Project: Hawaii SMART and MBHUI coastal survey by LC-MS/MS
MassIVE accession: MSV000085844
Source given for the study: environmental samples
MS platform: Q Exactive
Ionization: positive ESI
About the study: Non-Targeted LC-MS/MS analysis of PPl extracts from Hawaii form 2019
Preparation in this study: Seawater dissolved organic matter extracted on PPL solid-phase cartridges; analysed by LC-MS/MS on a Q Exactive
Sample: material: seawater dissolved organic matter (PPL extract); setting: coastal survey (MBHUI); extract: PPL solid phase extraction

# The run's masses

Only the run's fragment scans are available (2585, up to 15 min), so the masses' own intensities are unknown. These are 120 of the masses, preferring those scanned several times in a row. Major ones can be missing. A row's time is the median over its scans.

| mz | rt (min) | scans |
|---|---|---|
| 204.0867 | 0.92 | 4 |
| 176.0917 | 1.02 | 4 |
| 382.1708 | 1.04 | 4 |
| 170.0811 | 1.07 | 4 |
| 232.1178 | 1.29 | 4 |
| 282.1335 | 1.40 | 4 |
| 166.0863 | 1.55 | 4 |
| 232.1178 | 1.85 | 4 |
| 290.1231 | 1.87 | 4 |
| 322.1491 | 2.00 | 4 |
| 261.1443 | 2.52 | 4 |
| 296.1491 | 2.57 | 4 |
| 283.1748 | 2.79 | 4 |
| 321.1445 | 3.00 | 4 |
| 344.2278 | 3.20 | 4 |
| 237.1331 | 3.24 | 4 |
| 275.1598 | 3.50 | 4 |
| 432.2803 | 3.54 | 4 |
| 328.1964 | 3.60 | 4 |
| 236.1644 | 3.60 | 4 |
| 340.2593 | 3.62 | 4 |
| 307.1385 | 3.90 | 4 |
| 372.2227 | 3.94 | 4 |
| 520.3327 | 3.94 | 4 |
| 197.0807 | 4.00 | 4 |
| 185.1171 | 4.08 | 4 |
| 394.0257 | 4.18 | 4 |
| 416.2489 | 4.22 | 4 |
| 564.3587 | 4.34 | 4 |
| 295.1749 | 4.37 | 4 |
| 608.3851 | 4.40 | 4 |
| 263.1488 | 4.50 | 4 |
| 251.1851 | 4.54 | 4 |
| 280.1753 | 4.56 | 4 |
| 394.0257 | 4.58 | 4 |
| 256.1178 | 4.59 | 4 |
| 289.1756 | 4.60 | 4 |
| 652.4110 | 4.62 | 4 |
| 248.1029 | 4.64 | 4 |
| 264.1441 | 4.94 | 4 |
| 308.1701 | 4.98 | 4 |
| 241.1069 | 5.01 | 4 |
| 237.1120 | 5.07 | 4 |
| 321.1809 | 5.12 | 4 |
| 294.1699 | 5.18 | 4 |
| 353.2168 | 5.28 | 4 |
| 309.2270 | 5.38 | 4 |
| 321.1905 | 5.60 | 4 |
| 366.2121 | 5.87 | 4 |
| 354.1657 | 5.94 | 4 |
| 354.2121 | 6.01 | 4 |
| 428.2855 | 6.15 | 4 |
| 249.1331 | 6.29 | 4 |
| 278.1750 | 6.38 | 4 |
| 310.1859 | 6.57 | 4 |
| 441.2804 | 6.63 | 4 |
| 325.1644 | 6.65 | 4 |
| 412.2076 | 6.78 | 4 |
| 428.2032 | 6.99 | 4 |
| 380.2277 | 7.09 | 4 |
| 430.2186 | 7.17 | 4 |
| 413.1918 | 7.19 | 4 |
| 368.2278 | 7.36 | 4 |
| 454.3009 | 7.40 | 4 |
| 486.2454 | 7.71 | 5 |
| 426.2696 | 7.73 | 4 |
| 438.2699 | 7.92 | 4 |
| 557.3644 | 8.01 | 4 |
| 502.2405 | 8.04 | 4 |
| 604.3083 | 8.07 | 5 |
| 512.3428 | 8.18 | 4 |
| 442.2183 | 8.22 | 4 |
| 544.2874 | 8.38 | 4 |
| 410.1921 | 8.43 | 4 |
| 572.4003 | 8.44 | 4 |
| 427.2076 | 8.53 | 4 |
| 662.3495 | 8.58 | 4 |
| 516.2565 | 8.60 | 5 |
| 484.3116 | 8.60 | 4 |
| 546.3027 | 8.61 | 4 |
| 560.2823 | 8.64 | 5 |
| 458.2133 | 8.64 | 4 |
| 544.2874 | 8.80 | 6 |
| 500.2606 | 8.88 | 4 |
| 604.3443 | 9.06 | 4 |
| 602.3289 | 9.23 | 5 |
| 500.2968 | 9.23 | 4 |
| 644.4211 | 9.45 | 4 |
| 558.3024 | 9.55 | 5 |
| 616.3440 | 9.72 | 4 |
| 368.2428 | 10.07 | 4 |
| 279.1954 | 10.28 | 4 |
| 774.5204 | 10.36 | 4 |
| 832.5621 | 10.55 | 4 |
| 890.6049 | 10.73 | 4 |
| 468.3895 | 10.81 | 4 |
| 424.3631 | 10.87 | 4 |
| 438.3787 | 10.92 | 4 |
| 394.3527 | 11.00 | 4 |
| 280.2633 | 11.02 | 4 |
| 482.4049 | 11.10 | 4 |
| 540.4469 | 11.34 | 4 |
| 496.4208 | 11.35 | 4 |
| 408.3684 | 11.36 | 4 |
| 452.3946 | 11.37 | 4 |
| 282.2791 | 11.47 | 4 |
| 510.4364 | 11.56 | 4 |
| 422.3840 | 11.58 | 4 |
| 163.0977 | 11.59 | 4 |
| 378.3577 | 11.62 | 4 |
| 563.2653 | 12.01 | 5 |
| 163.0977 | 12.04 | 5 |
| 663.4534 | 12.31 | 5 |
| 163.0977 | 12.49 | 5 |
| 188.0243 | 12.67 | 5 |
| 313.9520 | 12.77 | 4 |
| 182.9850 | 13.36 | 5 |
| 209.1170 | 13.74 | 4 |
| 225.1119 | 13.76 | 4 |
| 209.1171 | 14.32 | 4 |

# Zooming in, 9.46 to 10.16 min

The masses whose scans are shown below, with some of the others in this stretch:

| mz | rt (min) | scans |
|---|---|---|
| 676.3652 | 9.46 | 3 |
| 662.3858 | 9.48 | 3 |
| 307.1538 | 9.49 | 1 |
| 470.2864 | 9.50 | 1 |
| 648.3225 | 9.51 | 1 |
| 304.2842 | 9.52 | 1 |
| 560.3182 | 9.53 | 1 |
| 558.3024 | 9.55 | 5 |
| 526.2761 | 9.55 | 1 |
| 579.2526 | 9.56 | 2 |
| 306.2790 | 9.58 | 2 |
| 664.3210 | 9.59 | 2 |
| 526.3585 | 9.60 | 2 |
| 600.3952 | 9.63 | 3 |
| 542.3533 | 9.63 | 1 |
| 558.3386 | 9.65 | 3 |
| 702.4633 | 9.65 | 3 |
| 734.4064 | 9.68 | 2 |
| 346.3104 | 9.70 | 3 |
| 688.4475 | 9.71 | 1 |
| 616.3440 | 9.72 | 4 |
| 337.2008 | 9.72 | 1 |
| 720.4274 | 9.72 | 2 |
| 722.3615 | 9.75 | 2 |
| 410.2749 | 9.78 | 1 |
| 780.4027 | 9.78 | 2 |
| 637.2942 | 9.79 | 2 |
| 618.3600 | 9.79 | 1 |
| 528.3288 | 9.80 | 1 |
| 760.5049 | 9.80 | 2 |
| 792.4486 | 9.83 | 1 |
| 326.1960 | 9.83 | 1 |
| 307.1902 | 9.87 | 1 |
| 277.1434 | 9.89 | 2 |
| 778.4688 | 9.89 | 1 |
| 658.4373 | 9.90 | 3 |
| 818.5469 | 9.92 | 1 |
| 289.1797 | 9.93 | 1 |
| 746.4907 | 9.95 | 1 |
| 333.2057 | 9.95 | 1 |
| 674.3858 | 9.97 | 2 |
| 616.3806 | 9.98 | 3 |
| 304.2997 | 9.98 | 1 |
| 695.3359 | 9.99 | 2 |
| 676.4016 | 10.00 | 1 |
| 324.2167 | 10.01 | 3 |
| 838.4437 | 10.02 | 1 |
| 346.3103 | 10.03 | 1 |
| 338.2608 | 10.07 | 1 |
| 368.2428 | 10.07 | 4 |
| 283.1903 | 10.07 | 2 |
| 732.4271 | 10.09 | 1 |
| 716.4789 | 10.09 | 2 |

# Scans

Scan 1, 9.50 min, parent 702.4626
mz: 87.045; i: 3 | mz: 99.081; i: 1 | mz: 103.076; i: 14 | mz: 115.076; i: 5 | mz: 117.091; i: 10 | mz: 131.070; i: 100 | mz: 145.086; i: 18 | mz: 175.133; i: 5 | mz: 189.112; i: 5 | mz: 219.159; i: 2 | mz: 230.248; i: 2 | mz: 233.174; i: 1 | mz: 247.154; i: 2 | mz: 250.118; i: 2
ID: C33H68NO14+; most likely C33H64O14 as [M+NH4]+. No structure assigned. Confidence 0.89.
Fragment ions: m/z 103.076 C5H11O2+ | m/z 115.076 C6H11O2+ | m/z 117.091 C6H13O2+ | m/z 131.070 C6H11O3+ | m/z 145.086 C7H13O3+ | m/z 175.133 C9H19O3+ | m/z 189.112 C9H17O4+

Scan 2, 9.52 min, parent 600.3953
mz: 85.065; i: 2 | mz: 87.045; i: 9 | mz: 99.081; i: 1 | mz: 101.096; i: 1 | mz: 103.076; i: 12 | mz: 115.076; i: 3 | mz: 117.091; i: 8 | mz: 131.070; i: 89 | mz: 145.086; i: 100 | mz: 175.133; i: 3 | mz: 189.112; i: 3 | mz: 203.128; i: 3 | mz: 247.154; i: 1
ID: C28H58NO12+; most likely C28H54O12 as [M+NH4]+. No structure assigned. Confidence 0.88.
Fragment ions: m/z 87.045 C4H7O2+ | m/z 103.076 C5H11O2+ | m/z 117.091 C6H13O2+ | m/z 131.070 C6H11O3+ | m/z 145.086 C7H13O3+

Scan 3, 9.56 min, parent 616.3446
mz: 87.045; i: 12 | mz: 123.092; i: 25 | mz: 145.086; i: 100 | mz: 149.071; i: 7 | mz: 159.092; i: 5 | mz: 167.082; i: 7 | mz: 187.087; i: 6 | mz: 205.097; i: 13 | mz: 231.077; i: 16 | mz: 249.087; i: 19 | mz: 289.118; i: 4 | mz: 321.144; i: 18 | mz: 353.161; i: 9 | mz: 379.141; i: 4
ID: Small ions: 167.082 C8H11N2O2+, 149.071 C8H9N2O+, 145.086 C7H13O3+, 123.092 C7H11N2+, 87.045 C4H7O2+.

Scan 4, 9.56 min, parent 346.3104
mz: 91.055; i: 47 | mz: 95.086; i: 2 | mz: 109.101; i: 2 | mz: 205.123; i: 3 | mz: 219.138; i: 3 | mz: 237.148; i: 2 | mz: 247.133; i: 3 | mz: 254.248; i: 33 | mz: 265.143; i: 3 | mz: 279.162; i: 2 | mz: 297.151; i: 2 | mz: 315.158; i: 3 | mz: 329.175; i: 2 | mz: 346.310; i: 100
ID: Tentatively CC(=O)CCCCCCCCCCCC[N+](C)(C)Cc1ccccc1 or a related isomer (C23H40NO, [M]+). Confidence 0.60.
Fragment ions: m/z 91.055 C7H7+ | m/z 95.086 C7H11+ | m/z 254.248 C16H32NO+ loss of C7H8 | m/z 346.310 precursor

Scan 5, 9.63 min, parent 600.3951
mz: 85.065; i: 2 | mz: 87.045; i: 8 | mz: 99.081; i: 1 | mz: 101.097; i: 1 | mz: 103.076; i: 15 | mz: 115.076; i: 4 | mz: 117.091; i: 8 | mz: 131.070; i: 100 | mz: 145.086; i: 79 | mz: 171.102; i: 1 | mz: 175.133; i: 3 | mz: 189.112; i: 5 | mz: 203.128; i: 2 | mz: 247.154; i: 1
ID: C28H58NO12+; most likely C28H54O12 as [M+NH4]+. No structure assigned. Confidence 0.88.
Fragment ions: m/z 87.045 C4H7O2+ | m/z 103.076 C5H11O2+ | m/z 117.091 C6H13O2+ | m/z 131.070 C6H11O3+ | m/z 145.086 C7H13O3+ | m/z 189.112 C9H17O4+

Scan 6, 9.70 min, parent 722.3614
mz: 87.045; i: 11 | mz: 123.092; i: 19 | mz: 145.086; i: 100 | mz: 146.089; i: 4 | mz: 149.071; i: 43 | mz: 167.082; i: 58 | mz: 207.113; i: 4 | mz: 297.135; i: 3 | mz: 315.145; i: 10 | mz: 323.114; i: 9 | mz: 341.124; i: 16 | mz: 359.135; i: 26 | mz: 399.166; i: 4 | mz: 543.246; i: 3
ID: Small ions: 167.082 C8H11N2O2+, 149.071 C8H9N2O+, 145.086 C7H13O3+, 123.092 C7H11N2+, 87.045 C4H7O2+. Formula candidates: C37H53N3NaO10+ 0.09.

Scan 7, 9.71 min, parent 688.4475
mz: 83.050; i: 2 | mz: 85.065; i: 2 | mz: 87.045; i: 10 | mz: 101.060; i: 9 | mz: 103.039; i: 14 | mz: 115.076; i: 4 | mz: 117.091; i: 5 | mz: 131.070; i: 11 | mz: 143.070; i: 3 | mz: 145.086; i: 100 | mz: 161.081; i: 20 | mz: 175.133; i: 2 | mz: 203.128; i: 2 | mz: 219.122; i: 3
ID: C32H66NO14+; most likely C32H62O14 as [M+NH4]+. No structure assigned. Confidence 0.94.
Fragment ions: m/z 87.045 C4H7O2+ | m/z 101.060 C5H9O2+ | m/z 103.039 C4H7O3+ | m/z 115.076 C6H11O2+ | m/z 117.091 C6H13O2+ | m/z 131.070 C6H11O3+ | m/z 145.086 C7H13O3+ | m/z 161.081 C7H13O4+

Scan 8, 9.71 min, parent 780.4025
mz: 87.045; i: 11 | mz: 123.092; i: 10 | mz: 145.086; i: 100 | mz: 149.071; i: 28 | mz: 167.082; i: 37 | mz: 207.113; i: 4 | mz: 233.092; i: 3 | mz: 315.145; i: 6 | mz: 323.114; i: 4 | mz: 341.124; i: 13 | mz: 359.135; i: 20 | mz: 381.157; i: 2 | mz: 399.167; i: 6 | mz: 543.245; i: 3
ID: Small ions: 167.082 C8H11N2O2+, 149.071 C8H9N2O+, 145.086 C7H13O3+, 123.092 C7H11N2+, 87.045 C4H7O2+.

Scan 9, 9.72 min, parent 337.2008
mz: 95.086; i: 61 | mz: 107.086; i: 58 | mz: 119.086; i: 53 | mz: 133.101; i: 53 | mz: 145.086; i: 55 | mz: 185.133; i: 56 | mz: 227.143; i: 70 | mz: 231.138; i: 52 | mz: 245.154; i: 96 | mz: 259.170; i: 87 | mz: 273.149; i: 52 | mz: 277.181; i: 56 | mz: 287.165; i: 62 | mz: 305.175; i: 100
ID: Ion formula C19H29O5+; adduct and structure open. Confidence 1.00.
Fragment ions: m/z 95.086 C7H11+ | m/z 107.086 C8H11+ | m/z 119.086 C9H11+ | m/z 133.101 C10H13+ | m/z 145.086 C7H13O3+ loss of C12H16O2 | m/z 185.133 C14H17+ loss of C5H12O5 | m/z 227.143 C16H19O+ | m/z 231.138 C15H19O2+ loss of C4H10O3 | m/z 245.154 C16H21O2+ loss of C3H8O3 | m/z 259.170 C17H23O2+ loss of C2H6O3 | m/z 273.149 C17H21O3+ | m/z 277.181 C17H25O3+ loss of C2H4O2 | m/z 287.165 C18H23O3+ | m/z 305.175 C18H25O4+ loss of CH4O

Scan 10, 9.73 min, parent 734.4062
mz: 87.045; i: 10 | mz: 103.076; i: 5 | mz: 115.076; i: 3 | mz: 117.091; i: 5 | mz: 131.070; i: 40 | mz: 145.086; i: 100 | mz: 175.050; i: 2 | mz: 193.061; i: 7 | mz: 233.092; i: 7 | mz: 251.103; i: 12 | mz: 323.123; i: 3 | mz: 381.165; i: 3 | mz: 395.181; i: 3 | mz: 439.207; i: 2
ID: Small ions: 145.086 C7H13O3+, 131.070 C6H11O3+, 117.091 C6H13O2+, 103.076 C5H11O2+, 87.045 C4H7O2+.

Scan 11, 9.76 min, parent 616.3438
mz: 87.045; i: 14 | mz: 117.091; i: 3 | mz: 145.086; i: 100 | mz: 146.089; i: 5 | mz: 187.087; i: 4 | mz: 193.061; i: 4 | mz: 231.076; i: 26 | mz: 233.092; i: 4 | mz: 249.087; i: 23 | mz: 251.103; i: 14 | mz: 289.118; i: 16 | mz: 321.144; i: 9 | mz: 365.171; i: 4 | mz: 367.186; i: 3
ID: Small ions: 145.086 C7H13O3+, 87.045 C4H7O2+.

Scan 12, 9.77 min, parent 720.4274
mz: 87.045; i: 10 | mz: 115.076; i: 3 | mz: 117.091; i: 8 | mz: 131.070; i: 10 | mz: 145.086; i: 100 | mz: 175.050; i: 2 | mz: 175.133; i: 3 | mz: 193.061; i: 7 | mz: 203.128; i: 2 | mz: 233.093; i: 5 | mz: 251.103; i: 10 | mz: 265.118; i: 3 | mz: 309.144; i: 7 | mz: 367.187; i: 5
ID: Small ions: 145.086 C7H13O3+, 131.070 C6H11O3+, 117.091 C6H13O2+, 87.045 C4H7O2+.

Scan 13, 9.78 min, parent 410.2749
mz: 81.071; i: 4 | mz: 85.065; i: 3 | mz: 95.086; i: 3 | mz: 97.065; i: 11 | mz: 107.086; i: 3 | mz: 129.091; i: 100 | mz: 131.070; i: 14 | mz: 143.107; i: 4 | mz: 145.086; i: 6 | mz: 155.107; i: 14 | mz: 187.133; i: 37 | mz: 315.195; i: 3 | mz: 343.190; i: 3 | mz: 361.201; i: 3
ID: C19H40NO8+; most likely C19H36O8 as [M+NH4]+. No structure assigned. Confidence 0.73.
Fragment ions: m/z 97.065 C6H9O+ | m/z 129.091 C7H13O2+ | m/z 131.070 C6H11O3+ | m/z 143.107 C8H15O2+ | m/z 145.086 C7H13O3+ | m/z 155.107 C9H15O2+ | m/z 187.133 C10H19O3+

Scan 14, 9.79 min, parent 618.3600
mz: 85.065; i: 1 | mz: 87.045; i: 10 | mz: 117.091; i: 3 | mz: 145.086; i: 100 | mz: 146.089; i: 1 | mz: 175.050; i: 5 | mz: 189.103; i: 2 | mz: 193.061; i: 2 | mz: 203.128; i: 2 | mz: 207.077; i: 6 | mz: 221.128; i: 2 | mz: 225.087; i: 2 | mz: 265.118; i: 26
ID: Small ions: 145.086 C7H13O3+, 87.045 C4H7O2+.

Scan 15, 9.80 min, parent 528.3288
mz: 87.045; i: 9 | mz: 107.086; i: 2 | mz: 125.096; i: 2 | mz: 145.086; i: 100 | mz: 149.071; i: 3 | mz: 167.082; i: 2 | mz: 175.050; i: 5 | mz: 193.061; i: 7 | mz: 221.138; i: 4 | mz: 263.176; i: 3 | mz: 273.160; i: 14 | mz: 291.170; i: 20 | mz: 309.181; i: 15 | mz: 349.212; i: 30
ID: Tentative composition C29H47NNaO6+. This ion alone may not settle the call. Confidence 0.82.
Fragment ions: m/z 87.045 C4H7O2+ | m/z 145.086 C7H13O3+

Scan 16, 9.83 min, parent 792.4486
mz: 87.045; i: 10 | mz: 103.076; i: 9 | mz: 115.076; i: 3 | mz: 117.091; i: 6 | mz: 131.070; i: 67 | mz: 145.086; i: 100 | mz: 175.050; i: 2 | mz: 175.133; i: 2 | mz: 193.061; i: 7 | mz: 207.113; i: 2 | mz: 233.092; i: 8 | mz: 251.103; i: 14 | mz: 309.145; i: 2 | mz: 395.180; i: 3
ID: Small ions: 145.086 C7H13O3+, 131.070 C6H11O3+, 117.091 C6H13O2+, 103.076 C5H11O2+, 87.045 C4H7O2+.

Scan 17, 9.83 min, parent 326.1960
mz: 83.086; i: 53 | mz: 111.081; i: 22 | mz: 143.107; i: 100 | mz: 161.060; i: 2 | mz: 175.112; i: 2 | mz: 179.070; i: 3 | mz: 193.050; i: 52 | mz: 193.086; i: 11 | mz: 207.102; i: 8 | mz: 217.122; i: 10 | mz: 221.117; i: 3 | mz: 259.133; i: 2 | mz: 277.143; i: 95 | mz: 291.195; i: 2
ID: C17H28NO5+; most likely C17H24O5 as [M+NH4]+. No structure assigned. Confidence 0.96. Likely class: Benzene and substituted derivatives.
Structure candidates for C17H24O5 [M+NH4]+, most likely first: COC(=O)CCCC(C)(C)c1ccc(OCC(=O)OC)cc1, p=0.13 | none of these, p=0.87
Fragment ions: m/z 83.086 C6H11+ | m/z 111.081 C7H11O+ | m/z 143.107 C8H15O2+ loss of C9H13NO3 | m/z 193.086 C11H13O3+ loss of C6H15NO2 | m/z 207.102 C12H15O3+ loss of C5H13NO2 | m/z 217.122 C14H17O2+ | m/z 277.143 C16H21O4+

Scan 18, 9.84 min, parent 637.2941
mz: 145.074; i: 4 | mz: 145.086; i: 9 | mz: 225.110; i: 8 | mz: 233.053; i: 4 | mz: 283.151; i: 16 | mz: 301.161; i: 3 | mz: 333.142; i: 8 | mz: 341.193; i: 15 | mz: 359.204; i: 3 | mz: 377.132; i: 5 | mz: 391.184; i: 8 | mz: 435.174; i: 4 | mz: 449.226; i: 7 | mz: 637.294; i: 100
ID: Small ions: 145.086 C7H13O3+.

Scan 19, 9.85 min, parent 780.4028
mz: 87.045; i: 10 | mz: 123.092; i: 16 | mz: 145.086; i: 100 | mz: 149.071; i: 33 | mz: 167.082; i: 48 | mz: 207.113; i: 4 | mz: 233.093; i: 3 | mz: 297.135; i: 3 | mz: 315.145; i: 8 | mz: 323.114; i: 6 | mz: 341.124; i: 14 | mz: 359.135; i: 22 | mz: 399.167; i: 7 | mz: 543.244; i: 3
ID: Small ions: 167.082 C8H11N2O2+, 149.071 C8H9N2O+, 145.086 C7H13O3+, 123.092 C7H11N2+, 87.045 C4H7O2+.

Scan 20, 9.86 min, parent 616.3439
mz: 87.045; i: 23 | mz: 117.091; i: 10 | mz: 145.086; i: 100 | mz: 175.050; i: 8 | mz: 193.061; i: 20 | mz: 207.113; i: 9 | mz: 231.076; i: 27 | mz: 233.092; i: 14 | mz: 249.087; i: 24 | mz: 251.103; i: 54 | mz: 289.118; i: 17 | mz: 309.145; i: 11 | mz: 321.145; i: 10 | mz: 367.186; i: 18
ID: Small ions: 145.086 C7H13O3+, 117.091 C6H13O2+, 87.045 C4H7O2+.

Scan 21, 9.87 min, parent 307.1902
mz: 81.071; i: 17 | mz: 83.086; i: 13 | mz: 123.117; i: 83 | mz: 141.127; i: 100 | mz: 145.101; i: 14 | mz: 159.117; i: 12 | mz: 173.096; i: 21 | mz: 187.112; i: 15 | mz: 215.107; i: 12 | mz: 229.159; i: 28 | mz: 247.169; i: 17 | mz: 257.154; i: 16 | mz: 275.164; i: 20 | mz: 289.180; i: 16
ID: Ion formula C18H27O4+; adduct and structure open. Confidence 0.99.
Fragment ions: m/z 81.071 C6H9+ | m/z 83.086 C6H11+ | m/z 123.117 C9H15+ loss of C9H12O4 | m/z 141.127 C9H17O+ loss of C9H10O3 | m/z 145.101 C11H13+ loss of C7H14O4 | m/z 159.117 C12H15+ loss of C6H12O4 | m/z 173.096 C12H13O+ loss of C6H14O3 | m/z 187.112 C13H15O+ loss of C5H12O3 | m/z 229.159 C16H21O+ loss of C2H6O3 | m/z 247.169 C16H23O2+ loss of C2H4O2 | m/z 257.154 C17H21O2+ | m/z 275.164 C17H23O3+ loss of CH4O | m/z 289.180 C18H25O3+ loss of H2O

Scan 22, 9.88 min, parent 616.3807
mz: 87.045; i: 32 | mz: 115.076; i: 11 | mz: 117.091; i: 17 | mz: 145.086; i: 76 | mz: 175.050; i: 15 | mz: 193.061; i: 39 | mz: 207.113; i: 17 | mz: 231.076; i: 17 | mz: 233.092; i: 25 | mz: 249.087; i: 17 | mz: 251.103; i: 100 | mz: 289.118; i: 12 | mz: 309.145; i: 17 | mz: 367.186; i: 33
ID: Small ions: 145.086 C7H13O3+, 117.091 C6H13O2+, 115.076 C6H11O2+, 87.045 C4H7O2+.

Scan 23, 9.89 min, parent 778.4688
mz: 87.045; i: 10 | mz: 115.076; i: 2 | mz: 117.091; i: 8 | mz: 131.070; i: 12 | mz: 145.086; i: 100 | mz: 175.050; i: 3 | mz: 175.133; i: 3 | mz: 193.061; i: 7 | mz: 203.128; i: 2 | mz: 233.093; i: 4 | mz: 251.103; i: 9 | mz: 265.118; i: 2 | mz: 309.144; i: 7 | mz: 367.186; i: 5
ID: Small ions: 145.086 C7H13O3+, 131.070 C6H11O3+, 117.091 C6H13O2+, 87.045 C4H7O2+.

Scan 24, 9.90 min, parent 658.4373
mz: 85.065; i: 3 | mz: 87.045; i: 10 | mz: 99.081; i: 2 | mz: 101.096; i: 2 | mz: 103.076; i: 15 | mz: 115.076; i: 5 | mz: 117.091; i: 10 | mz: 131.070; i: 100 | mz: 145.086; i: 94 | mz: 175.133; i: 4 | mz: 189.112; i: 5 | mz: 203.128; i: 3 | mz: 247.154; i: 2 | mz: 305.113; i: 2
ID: C31H64NO13+; most likely C31H60O13 as [M+NH4]+. No structure assigned. Confidence 0.87.
Fragment ions: m/z 87.045 C4H7O2+ | m/z 103.076 C5H11O2+ | m/z 115.076 C6H11O2+ | m/z 117.091 C6H13O2+ | m/z 131.070 C6H11O3+ | m/z 145.086 C7H13O3+ | m/z 189.112 C9H17O4+

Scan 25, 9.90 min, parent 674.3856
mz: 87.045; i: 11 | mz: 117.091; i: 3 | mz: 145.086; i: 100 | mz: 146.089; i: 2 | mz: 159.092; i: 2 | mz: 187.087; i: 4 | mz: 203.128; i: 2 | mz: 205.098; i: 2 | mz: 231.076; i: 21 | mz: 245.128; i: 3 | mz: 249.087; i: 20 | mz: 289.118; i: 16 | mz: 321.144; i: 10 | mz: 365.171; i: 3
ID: Small ions: 145.086 C7H13O3+, 87.045 C4H7O2+.

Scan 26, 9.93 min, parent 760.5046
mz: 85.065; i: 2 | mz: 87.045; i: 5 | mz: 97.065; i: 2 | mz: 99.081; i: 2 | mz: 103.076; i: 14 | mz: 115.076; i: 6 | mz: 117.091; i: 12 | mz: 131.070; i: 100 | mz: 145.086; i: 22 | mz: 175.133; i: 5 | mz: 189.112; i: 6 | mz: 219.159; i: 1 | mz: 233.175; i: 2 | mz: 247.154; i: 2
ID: C36H74NO15+; most likely C36H70O15 as [M+NH4]+. No structure assigned. Confidence 0.81.
Fragment ions: m/z 87.045 C4H7O2+ | m/z 103.076 C5H11O2+ | m/z 115.076 C6H11O2+ | m/z 117.091 C6H13O2+ | m/z 131.070 C6H11O3+ | m/z 145.086 C7H13O3+ | m/z 175.133 C9H19O3+ | m/z 189.112 C9H17O4+

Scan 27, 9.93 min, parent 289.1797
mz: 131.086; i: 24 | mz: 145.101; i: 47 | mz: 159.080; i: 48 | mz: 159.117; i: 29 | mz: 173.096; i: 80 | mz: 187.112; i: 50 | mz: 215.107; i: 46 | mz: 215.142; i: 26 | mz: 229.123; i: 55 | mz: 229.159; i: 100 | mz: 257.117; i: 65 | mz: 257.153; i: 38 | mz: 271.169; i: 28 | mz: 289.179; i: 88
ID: Ion formula C18H25O3+; adduct and structure open. This ion alone may not settle the call. Confidence 0.96.
Fragment ions: m/z 131.086 C10H11+ loss of C8H14O3 | m/z 145.101 C11H13+ loss of C7H12O3 | m/z 159.080 C11H11O+ loss of C7H14O2 | m/z 159.117 C12H15+ loss of C6H10O3 | m/z 173.096 C12H13O+ loss of C6H12O2 | m/z 187.112 C13H15O+ loss of C5H10O2 | m/z 215.107 C14H15O2+ loss of C4H10O | m/z 229.123 C15H17O2+ loss of C3H8O | m/z 229.159 C16H21O+ loss of C2H4O2 | m/z 289.179 precursor

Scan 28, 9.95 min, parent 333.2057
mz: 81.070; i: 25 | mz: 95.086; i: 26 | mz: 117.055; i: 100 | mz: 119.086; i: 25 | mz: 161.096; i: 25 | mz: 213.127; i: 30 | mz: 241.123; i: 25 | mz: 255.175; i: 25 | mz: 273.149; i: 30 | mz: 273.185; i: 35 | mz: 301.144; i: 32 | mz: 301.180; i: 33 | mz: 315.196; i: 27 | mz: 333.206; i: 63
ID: Ion formula C20H29O4+; adduct and structure open. Confidence 1.00.
Fragment ions: m/z 81.070 C6H9+ | m/z 95.086 C7H11+ | m/z 117.055 C5H9O3+ | m/z 119.086 C9H11+ | m/z 161.096 C11H13O+ loss of C9H16O3 | m/z 213.127 C15H17O+ loss of C5H12O3 | m/z 255.175 C18H23O+ loss of C2H6O3 | m/z 273.149 C17H21O3+ loss of C3H8O | m/z 273.185 C18H25O2+ loss of C2H4O2 | m/z 301.180 C19H25O3+ loss of CH4O | m/z 315.196 C20H27O3+ loss of H2O | m/z 333.206 precursor

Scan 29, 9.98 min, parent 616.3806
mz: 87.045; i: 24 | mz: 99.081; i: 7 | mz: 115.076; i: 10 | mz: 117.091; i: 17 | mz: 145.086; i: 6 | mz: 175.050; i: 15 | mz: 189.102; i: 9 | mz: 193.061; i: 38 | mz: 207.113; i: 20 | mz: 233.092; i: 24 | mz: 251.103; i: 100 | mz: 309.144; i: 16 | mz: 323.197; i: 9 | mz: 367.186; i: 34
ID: Small ions: 145.086 C7H13O3+, 117.091 C6H13O2+, 115.076 C6H11O2+, 99.081 C6H11O+, 87.045 C4H7O2+.

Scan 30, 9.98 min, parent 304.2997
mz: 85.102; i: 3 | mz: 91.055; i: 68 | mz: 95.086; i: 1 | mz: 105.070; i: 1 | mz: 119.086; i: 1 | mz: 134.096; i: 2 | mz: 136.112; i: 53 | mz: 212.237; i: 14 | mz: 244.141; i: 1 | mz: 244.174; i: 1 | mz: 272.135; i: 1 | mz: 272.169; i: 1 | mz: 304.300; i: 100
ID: Ion formula C21H38N+; adduct and structure open. Confidence 1.00. Likely class: Benzene and substituted derivatives.
Fragment ions: m/z 91.055 C7H7+ | m/z 136.112 C9H14N+ loss of C12H24 | m/z 212.237 C14H30N+ loss of C7H8 | m/z 304.300 precursor

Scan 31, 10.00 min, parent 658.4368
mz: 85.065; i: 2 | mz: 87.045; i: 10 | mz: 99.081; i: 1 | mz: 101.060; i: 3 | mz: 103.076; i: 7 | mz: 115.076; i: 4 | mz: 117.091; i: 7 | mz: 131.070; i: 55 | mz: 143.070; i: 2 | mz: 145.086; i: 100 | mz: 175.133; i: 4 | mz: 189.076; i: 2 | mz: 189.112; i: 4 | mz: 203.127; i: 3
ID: C31H64NO13+; most likely C31H60O13 as [M+NH4]+. No structure assigned. Confidence 0.87.
Fragment ions: m/z 87.045 C4H7O2+ | m/z 103.076 C5H11O2+ | m/z 115.076 C6H11O2+ | m/z 117.091 C6H13O2+ | m/z 131.070 C6H11O3+ | m/z 145.086 C7H13O3+

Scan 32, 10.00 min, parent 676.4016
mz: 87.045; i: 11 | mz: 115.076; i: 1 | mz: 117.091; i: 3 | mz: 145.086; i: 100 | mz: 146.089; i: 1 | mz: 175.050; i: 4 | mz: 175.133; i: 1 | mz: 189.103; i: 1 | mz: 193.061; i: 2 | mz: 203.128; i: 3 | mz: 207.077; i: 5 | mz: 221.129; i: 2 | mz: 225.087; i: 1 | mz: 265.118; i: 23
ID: Small ions: 145.086 C7H13O3+, 87.045 C4H7O2+.

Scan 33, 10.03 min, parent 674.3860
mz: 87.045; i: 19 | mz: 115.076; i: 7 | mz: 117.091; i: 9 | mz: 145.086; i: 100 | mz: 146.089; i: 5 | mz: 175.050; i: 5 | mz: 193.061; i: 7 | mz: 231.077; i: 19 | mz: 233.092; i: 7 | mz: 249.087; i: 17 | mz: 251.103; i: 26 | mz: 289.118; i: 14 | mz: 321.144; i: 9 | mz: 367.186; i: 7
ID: Small ions: 145.086 C7H13O3+, 117.091 C6H13O2+, 115.076 C6H11O2+, 87.045 C4H7O2+.

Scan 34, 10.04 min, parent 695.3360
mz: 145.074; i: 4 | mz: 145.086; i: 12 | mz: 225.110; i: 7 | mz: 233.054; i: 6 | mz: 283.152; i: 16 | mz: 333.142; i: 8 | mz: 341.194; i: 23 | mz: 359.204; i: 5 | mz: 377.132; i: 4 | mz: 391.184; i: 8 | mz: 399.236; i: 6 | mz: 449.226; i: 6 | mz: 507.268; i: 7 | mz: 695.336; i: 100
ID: Small ions: 145.086 C7H13O3+.

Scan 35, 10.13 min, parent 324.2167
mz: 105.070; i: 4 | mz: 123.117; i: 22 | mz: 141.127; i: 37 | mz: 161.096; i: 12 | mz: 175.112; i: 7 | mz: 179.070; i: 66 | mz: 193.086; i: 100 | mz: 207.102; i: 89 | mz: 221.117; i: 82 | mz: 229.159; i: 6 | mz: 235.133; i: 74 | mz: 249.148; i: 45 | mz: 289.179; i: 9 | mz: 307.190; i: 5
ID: C18H30NO4+; most likely C18H26O4 as [M+NH4]+. No structure assigned. Confidence 0.99.
Fragment ions: m/z 105.070 C8H9+ | m/z 123.117 C9H15+ | m/z 141.127 C9H17O+ loss of C9H13NO3 | m/z 161.096 C11H13O+ loss of C7H17NO3 | m/z 175.112 C12H15O+ loss of C6H15NO3 | m/z 179.070 C10H11O3+ loss of C8H19NO | m/z 193.086 C11H13O3+ loss of C7H17NO | m/z 207.102 C12H15O3+ loss of C6H15NO | m/z 221.117 C13H17O3+ loss of C5H13NO | m/z 229.159 C16H21O+ | m/z 235.133 C14H19O3+ loss of C4H11NO | m/z 249.148 C15H21O3+ loss of C3H9NO

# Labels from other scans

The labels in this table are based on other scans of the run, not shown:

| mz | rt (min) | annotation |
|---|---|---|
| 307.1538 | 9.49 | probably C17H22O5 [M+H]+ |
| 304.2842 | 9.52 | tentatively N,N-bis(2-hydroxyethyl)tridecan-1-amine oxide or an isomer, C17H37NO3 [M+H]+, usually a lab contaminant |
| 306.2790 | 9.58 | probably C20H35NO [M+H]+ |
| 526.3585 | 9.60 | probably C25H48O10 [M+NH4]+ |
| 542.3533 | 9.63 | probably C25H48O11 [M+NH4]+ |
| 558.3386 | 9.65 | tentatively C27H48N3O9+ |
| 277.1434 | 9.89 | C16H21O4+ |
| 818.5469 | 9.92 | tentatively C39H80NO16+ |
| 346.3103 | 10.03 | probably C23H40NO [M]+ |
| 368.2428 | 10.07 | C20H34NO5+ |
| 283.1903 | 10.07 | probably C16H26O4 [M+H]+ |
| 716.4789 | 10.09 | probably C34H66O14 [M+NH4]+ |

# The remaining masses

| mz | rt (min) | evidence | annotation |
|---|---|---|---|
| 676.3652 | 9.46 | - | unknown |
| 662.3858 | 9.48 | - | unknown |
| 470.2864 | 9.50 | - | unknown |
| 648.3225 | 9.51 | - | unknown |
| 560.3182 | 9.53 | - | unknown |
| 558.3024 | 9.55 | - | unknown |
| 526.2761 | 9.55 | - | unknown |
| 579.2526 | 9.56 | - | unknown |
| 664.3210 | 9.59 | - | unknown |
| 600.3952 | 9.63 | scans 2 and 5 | probably C28H54O12 [M+NH4]+ |
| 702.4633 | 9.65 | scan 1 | probably C33H64O14 [M+NH4]+ |
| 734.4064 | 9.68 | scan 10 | unknown |
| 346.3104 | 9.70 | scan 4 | tentatively CC(=O)CCCCCCCCCCCC[N+](C)(C)Cc1ccccc1 or an isomer, C23H40NO [M]+, usually a lab contaminant |
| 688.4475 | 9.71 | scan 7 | probably C32H62O14 [M+NH4]+ |
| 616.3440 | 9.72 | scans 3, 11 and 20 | unknown |
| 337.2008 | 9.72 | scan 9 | C19H29O5+ |
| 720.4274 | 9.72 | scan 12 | unknown |
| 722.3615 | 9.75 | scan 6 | unknown |
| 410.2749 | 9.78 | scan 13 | probably C19H36O8 [M+NH4]+ |
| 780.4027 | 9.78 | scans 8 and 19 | unknown |
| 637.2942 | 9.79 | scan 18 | unknown |
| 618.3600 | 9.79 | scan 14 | unknown |
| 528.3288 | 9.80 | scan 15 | tentatively C29H47NNaO6+ |
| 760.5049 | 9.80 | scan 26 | probably C36H70O15 [M+NH4]+ |
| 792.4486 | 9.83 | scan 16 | unknown |
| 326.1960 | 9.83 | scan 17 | probably C17H24O5 [M+NH4]+ |
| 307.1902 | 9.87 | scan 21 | C18H27O4+ |
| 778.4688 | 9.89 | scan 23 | unknown |
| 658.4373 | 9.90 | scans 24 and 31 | probably C31H60O13 [M+NH4]+ |
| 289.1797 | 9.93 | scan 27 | probably C18H25O3+ |
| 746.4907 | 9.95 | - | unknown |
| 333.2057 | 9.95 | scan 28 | C20H29O4+ |
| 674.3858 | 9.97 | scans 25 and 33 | unknown |
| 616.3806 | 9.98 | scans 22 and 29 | unknown |
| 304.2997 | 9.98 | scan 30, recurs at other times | C21H38N+ (perhaps background, or a peak's tail) |
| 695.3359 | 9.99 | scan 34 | unknown |
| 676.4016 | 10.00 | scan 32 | unknown |
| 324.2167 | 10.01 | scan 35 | probably C18H26O4 [M+NH4]+ |
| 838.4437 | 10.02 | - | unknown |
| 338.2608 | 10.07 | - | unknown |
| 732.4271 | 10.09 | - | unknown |